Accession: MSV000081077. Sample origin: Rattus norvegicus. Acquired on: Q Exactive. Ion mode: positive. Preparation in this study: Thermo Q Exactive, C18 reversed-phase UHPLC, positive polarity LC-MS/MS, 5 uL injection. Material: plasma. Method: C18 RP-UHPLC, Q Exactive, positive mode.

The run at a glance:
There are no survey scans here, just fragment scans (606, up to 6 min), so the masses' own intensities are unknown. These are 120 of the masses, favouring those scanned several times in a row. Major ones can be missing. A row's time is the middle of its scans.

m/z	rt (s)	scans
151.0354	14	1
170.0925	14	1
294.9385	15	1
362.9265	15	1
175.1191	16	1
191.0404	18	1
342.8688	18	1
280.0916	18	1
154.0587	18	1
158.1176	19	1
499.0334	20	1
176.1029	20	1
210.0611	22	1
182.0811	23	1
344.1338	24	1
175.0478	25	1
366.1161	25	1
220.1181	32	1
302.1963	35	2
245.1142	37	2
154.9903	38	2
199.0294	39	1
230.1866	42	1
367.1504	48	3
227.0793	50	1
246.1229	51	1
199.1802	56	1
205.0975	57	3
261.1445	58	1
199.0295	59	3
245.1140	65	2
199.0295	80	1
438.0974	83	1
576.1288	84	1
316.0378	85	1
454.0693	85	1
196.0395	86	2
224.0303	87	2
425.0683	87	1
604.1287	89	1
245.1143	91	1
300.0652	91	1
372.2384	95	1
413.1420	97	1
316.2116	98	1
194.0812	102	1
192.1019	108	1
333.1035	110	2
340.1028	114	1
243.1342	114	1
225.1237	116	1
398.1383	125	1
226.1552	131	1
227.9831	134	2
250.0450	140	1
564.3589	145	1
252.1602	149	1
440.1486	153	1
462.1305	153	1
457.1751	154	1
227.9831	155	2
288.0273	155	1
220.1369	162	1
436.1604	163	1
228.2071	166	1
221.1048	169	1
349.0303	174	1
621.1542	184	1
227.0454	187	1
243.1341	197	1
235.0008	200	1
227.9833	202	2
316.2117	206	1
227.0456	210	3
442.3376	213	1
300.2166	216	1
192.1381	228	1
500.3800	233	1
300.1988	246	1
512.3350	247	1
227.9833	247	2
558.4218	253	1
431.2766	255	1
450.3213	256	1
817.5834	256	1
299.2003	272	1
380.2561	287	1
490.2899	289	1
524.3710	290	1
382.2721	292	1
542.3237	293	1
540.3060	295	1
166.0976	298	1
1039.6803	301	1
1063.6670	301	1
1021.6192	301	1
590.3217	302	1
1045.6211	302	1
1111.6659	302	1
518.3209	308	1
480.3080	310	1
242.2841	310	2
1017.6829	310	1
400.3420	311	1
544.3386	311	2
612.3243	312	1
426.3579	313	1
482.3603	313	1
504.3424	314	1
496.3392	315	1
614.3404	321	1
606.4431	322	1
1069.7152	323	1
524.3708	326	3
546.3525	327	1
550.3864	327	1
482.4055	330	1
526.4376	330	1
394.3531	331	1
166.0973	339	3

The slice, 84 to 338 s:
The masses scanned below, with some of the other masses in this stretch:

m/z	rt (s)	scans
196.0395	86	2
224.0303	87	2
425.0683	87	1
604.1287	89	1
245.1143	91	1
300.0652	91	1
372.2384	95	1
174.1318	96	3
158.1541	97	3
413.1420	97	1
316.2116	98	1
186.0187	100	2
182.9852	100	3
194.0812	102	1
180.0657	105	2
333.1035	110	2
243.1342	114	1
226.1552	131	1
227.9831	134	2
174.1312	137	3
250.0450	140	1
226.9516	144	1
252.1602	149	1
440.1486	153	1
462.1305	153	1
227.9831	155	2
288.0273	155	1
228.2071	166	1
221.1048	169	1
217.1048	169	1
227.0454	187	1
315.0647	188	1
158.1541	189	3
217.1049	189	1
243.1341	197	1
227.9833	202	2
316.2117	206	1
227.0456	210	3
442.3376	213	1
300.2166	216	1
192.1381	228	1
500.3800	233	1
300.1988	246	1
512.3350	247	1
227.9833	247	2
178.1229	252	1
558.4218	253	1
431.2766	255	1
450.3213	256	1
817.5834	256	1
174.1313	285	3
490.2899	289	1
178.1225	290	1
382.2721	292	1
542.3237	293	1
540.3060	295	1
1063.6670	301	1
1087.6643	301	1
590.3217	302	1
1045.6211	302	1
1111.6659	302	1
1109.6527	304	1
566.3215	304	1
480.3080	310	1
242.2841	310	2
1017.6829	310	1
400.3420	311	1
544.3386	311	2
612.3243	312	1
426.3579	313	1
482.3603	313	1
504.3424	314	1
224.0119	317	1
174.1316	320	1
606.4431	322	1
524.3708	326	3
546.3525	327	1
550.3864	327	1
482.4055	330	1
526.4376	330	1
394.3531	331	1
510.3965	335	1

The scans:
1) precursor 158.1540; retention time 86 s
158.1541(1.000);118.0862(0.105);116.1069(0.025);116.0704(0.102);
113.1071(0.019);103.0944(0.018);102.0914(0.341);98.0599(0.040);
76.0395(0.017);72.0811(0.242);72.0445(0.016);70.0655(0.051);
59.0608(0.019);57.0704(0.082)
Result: Losses from the precursor: C4H8 to 102.0914. Assigned product ions: 102.0914 C5H12NO+, 72.0811 C4H10N+, 57.0704 C4H9+. C9H20NO+; most likely C9H19NO as [M+H]+. No structure assigned. Estimated probability 0.77.

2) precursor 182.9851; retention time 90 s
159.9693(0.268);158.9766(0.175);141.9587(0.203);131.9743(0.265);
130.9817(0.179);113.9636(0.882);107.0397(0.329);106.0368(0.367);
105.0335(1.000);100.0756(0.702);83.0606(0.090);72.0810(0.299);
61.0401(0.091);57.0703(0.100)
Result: Likely inorganic or metal-containing ion. This scan alone may not settle the call. Estimated probability 0.78.

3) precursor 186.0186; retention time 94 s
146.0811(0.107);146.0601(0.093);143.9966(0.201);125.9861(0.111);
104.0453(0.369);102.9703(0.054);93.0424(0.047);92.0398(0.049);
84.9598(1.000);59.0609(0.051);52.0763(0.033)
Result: No confident match or formula.

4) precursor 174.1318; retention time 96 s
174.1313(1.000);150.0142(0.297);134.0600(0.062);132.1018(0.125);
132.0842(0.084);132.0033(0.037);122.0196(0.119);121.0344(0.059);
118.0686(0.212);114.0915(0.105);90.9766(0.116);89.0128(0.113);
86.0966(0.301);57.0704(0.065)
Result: Losses from the precursor: C3H6 to 132.0842, C4H8 to 118.0686. Best ion formula, uncertain: C9H20NS+. This scan alone may not settle the call.

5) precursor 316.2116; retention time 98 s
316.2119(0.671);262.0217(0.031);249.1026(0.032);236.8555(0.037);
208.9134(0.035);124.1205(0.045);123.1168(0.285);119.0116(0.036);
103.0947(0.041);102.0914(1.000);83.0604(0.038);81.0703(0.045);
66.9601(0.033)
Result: C16H30NO5+; most likely C16H29NO5 as [M+H]+. No structure assigned. This scan alone may not settle the call. Estimated probability 0.78.

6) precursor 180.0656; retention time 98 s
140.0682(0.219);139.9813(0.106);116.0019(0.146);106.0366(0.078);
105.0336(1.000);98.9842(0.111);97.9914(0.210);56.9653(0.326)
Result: Losses from the precursor: C2H5NO2 to 105.0336. Ion formula C9H10NO3+; adduct and structure open. Some main peaks are unassigned, so the spectrum may be mixed.

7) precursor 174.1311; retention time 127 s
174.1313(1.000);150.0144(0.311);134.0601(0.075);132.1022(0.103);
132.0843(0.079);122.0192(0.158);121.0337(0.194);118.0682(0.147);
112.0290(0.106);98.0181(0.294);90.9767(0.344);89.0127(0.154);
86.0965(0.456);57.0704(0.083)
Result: Losses from the precursor: C3H6 to 132.0843, C4H8 to 118.0682. Best ion formula, uncertain: C9H20NS+. The call may need more than this one scan.

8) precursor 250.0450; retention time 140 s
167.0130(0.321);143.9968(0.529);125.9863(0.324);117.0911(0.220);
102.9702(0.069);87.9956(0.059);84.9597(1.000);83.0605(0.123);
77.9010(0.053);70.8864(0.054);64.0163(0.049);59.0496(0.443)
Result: By mass alone: 83.0605 C4H7N2+, 59.0496 C3H7O+.

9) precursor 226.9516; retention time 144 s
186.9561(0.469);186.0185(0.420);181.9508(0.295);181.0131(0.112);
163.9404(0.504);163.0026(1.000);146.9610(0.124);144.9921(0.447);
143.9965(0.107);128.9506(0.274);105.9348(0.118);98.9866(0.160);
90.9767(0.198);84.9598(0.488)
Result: Likely salt cluster ion. Estimated probability 0.80.

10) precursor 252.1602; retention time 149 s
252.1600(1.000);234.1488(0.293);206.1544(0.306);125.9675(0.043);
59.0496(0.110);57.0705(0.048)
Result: Losses from the precursor: H2O to 234.1488, CH2O2 to 206.1544. Assigned ions: 234.1488 C14H20NO2+, 206.1544 C13H20NO+, 59.0496 C3H7O+, 57.0705 C4H9+. Best ion formula, uncertain: C14H22NO3+. Estimated probability 0.72.
Structure candidates for C14H21NO3 [M+H]+, most likely first: CCCCN1CCC2C=CCC(C(=O)O)C2C1=O (0.12); COc1c(C)cc(C)cc1N(C)C(=O)C(C)(C)O (0.05); something else (0.83)

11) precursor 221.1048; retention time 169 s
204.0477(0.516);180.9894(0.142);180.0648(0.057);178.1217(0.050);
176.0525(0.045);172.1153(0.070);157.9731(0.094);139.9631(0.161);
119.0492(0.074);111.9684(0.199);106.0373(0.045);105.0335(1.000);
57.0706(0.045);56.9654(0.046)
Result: Ion formula C10H18KN2O+; adduct and structure open. Another ion of the same compound would help confirm this. Some main peaks are unassigned, so the spectrum may be mixed.

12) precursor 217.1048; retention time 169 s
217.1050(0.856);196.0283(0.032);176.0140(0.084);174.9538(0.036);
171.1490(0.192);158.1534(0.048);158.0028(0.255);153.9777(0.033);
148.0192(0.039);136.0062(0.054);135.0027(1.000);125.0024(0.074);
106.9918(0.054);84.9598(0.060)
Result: Likely inorganic or metal-containing ion. This scan alone may not settle the call. Estimated probability 0.78.

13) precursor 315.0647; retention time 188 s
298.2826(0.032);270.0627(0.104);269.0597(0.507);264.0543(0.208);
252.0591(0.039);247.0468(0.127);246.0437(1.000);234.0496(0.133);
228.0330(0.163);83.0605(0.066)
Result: Losses from the precursor: CH2O2 to 269.0597. Tentative formulas, best first: C12H15N2O6S+, score 0.89. If right, neutral C12H14N2O6S, [M+H]+. Assuming C12H15N2O6S+: peaks explained: 269.0597 C11H13N2O4S+, 246.0437 C9H12NO5S+, 228.0330 C9H10NO4S+.

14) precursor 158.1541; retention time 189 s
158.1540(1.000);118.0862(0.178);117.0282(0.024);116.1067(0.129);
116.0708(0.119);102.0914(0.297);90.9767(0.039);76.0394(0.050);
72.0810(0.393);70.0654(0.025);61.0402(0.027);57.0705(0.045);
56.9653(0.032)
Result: Losses from the precursor: C3H6 to 116.1067, C4H8 to 102.0914. Peaks explained: 116.1067 C6H14NO+, 102.0914 C5H12NO+, 72.0810 C4H10N+, 70.0654 C4H8N+, 57.0705 C4H9+. C9H20NO+; most likely C9H19NO as [M+H]+. No structure assigned. Estimated probability 0.71.

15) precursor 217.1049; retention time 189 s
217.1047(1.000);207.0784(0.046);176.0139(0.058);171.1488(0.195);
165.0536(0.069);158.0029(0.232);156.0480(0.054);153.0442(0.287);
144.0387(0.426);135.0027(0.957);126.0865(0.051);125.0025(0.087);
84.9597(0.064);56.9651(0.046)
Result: Likely inorganic or metal-containing ion. This scan alone may not settle the call. Estimated probability 0.78.

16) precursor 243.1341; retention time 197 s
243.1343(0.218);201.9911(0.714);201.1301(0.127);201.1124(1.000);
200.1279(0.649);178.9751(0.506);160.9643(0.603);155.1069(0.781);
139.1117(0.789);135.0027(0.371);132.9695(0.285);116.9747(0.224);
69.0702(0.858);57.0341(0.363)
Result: Losses from the precursor: HNCO to 200.1279. Assigned ions: 201.1124 C10H17O4+, 69.0702 C5H9+. Best ion formula, uncertain: C11H19N2O4+. Estimated probability 0.80.

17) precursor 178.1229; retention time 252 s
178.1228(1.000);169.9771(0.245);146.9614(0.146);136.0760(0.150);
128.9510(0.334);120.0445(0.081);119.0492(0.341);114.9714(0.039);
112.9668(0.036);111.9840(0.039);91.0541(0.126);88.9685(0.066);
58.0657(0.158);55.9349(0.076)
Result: Losses from the precursor: C3H6 to 136.0760, C3H9N to 119.0492. Ion formula C11H16NO+; adduct and structure open. This scan alone may not settle the call.

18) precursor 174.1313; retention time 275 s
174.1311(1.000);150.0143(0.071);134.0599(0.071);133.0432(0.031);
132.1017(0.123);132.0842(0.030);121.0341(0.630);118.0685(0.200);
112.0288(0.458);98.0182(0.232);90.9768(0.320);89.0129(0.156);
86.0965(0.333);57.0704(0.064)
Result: Losses from the precursor: C4H8 to 118.0685. Best ion formula, uncertain: C9H20NS+. The call may need more than this one scan.

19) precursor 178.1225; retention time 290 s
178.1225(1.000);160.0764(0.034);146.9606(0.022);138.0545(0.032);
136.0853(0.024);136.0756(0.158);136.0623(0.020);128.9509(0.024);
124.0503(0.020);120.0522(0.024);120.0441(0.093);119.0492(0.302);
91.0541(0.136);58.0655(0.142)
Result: Assigned ions: 136.0756 C8H10NO+, 120.0441 C7H6NO+, 119.0492 C8H7O+, 91.0541 C7H7+, 58.0655 C3H8N+. Ion formula C11H16NO+; adduct and structure open. Estimated probability 1.00.
Structure candidates for C11H16NO [M]+, most likely first: (2-formylphenyl)methyl-trimethylazanium, C[N+](C)(C)Cc1ccccc1C=O (0.24); trimethyl(phenacyl)azanium, C[N+](C)(C)CC(=O)c1ccccc1 (0.14); (3-formylphenyl)methyl-trimethylazanium, C[N+](C)(C)Cc1cccc(C=O)c1 (0.10); (4-formylphenyl)methyl-trimethylazanium, C[N+](C)(C)Cc1ccc(C=O)cc1 (0.06); something else (0.46)

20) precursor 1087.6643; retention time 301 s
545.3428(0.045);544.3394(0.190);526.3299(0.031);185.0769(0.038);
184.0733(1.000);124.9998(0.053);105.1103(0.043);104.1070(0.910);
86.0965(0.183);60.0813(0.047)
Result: Fragment formulas: 184.0733 C5H15NO4P+, 124.9998 C2H6O4P+, 104.1070 C5H14NO+, 86.0965 C5H12N+. Best ion formula, uncertain: C56H101N2O14P2+. Estimated probability 0.59.

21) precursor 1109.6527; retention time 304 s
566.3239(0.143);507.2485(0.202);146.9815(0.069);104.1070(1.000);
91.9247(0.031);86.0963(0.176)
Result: Assigned ions: 146.9815 C2H5NaO4P+, 104.1070 C5H14NO+, 86.0963 C5H12N+. Best ion formula, uncertain: C56H100N2NaO14P2+. Estimated probability 0.88.

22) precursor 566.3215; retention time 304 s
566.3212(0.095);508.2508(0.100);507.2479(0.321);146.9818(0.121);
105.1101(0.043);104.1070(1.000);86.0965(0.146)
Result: Losses from the precursor: C3H9N to 507.2479. Assigned ions: 507.2479 C25H41NaO7P+, 146.9818 C2H5NaO4P+, 104.1070 C5H14NO+, 86.0965 C5H12N+. Tentatively the lipid LPC 20:4 (C28H50NO7P, [M+Na]+). Estimated probability 0.54.

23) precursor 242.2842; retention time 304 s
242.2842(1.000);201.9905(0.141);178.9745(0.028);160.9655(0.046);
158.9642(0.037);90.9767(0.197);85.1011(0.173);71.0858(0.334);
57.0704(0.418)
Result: Ion formula C16H36N+; adduct and structure open. Estimated probability 1.00. Likely class: Organonitrogen compounds.

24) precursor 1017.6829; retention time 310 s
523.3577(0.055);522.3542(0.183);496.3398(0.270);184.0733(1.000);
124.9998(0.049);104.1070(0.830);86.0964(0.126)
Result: By mass alone: 104.1070 C5H14NO+, 86.0964 C5H12N+. Possible markers: 104.1070 (choline).

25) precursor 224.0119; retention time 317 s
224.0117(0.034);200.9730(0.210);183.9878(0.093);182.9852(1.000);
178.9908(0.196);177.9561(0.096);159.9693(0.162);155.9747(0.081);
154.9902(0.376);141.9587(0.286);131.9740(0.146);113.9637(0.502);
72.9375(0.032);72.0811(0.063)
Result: Likely inorganic or metal-containing ion. Estimated probability 0.80.

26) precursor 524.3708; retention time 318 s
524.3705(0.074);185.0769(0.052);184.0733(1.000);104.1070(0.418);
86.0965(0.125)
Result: Lipid: LPC 18:0 (C26H54NO7P, [M+H]+).

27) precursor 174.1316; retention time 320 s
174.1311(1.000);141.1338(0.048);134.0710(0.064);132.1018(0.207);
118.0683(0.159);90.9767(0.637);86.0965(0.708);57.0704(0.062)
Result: Losses from the precursor: C4H8 to 118.0683. Fragments: 118.0683 C5H12NS+, 86.0965 C5H12N+, 57.0704 C4H9+. Best ion formula, uncertain: C9H20NS+. Estimated probability 0.70.
Structure candidates for C9H19NS [M+H]+, most likely first: N,N-dibutylmethanethioamide, CCCCN(C=S)CCCC (0.10); something else (0.90)

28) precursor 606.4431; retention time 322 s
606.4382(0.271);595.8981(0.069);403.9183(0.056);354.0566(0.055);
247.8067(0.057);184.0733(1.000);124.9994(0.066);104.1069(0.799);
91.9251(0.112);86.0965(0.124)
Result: By mass alone: 104.1069 C5H14NO+, 86.0965 C5H12N+. Possible markers: 104.1069 (choline).

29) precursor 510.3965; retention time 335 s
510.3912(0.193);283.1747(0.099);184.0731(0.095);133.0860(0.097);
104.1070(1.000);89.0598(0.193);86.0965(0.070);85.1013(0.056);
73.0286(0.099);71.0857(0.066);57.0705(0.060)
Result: By mass alone: 133.0860 C6H13O3+, 104.1070 C5H14NO+, 89.0598 C4H9O2+, 86.0965 C5H12N+, 73.0286 C3H5O2+. Possible markers: 104.1070 (choline), 89.0598 (polyethylene glycol unit). Tentative formulas, best first: C30H56NO3S+, score 0.13.

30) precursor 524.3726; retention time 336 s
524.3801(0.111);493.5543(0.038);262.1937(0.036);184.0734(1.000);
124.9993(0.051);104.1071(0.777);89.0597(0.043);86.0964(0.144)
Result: Assigned product ions: 184.0734 C5H15NO4P+, 104.1071 C5H14NO+, 86.0964 C5H12N+. Fragments are those of a lysophosphatidylcholine. Mass fits LPC 18:0, C26H54NO7P, as [M+H]+.

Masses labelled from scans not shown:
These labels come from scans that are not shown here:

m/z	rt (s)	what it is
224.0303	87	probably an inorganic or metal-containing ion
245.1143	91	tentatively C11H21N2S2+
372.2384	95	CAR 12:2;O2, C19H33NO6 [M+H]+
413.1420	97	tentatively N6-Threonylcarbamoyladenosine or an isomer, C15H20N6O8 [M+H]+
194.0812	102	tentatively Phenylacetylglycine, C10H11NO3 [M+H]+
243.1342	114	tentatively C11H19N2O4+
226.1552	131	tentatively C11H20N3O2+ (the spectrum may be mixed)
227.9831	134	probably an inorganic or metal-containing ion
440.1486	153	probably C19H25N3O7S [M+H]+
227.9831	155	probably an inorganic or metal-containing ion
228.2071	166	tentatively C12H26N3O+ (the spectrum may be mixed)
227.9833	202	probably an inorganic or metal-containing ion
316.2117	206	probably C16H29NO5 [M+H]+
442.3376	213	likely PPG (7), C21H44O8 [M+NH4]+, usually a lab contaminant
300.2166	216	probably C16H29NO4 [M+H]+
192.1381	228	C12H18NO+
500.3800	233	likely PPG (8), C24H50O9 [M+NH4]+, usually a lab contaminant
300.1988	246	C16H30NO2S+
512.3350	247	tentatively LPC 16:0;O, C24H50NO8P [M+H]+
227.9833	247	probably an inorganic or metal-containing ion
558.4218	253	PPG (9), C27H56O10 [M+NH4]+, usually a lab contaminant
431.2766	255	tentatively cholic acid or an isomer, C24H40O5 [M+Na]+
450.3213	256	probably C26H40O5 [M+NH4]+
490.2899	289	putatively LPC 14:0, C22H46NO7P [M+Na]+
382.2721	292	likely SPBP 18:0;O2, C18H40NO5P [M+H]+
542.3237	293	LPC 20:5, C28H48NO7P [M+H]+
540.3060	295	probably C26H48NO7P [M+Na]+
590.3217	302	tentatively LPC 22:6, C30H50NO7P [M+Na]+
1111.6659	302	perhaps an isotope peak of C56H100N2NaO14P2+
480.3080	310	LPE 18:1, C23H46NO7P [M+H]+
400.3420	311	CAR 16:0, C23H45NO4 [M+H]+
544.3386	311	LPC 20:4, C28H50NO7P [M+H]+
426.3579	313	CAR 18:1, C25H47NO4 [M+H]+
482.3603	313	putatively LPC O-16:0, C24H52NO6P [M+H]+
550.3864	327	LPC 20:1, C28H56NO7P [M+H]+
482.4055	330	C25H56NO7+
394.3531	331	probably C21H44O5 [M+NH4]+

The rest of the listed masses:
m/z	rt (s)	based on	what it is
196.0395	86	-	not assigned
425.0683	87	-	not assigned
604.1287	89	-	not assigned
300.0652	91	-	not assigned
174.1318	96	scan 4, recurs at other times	tentatively C9H20NS+ (perhaps background, or a peak's tail)
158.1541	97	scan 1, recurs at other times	probably C9H19NO [M+H]+ (perhaps background, or a peak's tail)
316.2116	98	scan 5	probably C16H29NO5 [M+H]+
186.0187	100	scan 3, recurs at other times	not assigned (perhaps background, or a peak's tail)
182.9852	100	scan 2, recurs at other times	probably an inorganic or metal-containing ion (perhaps background, or a peak's tail)
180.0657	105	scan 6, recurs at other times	probably C9H10NO3+ (the spectrum may be mixed) (perhaps background, or a peak's tail)
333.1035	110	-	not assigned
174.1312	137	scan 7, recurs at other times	tentatively C9H20NS+ (perhaps background, or a peak's tail)
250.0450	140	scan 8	not assigned
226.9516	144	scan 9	probably a salt cluster ion
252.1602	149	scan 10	tentatively C14H22NO3+
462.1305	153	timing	probably [M+Na]+ of the molecule that gives 440.1486 (C19H25N3O7S)
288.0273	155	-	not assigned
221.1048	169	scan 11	probably C10H18KN2O+ (the spectrum may be mixed)
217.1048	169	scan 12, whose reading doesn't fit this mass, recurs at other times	not assigned (perhaps background, or a peak's tail)
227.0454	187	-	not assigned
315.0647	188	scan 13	not assigned
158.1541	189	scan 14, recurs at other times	probably C9H19NO [M+H]+ (perhaps background, or a peak's tail)
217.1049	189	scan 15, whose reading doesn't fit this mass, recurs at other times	not assigned (perhaps background, or a peak's tail)
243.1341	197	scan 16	tentatively C11H19N2O4+
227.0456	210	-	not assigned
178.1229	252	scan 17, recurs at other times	probably C11H16NO+ (perhaps background, or a peak's tail)
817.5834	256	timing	probably [2M+H]+ of the molecule that gives 431.2766 (tentatively cholic acid or an isomer)
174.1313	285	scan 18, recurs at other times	tentatively C9H20NS+ (perhaps background, or a peak's tail)
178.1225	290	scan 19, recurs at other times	C11H16NO+ (perhaps background, or a peak's tail)
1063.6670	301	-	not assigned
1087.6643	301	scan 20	tentatively C56H101N2O14P2+
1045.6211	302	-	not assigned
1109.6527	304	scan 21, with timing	probably [2M+Na]+ of the molecule that gives 566.3215 (tentatively LPC 20:4)
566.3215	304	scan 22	tentatively LPC 20:4, C28H50NO7P [M+Na]+
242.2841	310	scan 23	C16H36N+
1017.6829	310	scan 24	not assigned
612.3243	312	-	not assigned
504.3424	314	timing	probably [M+Na]+ of the molecule that gives 482.3603 (putatively LPC O-16:0)
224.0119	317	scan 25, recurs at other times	probably an inorganic or metal-containing ion (perhaps background, or a peak's tail)
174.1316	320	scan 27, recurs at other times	tentatively C9H20NS+ (perhaps background, or a peak's tail)
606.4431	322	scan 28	not assigned
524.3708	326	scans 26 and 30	LPC 18:0, C26H54NO7P [M+H]+
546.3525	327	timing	probably [M+Na]+ of the molecule that gives 524.3708 (LPC 18:0)
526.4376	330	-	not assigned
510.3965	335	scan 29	not assigned

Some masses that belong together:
- At 153 s, 2 masses probably come from one molecule, C19H25N3O7S: 440.1486 [M+H]+ and 462.1305 [M+Na]+.
- At 255 s, 2 masses probably come from one molecule, tentatively cholic acid or an isomer (C24H40O5): 431.2766 [M+Na]+ and 817.5834 [2M+H]+.
- At 304 s, 2 masses probably come from one molecule, tentatively LPC 20:4 (C28H50NO7P): 566.3215 [M+Na]+ and 1109.6527 [2M+Na]+.
- At 313 s, 2 masses probably come from one molecule, putatively LPC O-16:0 (C24H52NO6P): 482.3603 [M+H]+ and 504.3424 [M+Na]+.
- At 326 s, 2 masses probably come from one molecule, LPC 18:0 (C26H54NO7P): 524.3708 [M+H]+ and 546.3525 [M+Na]+.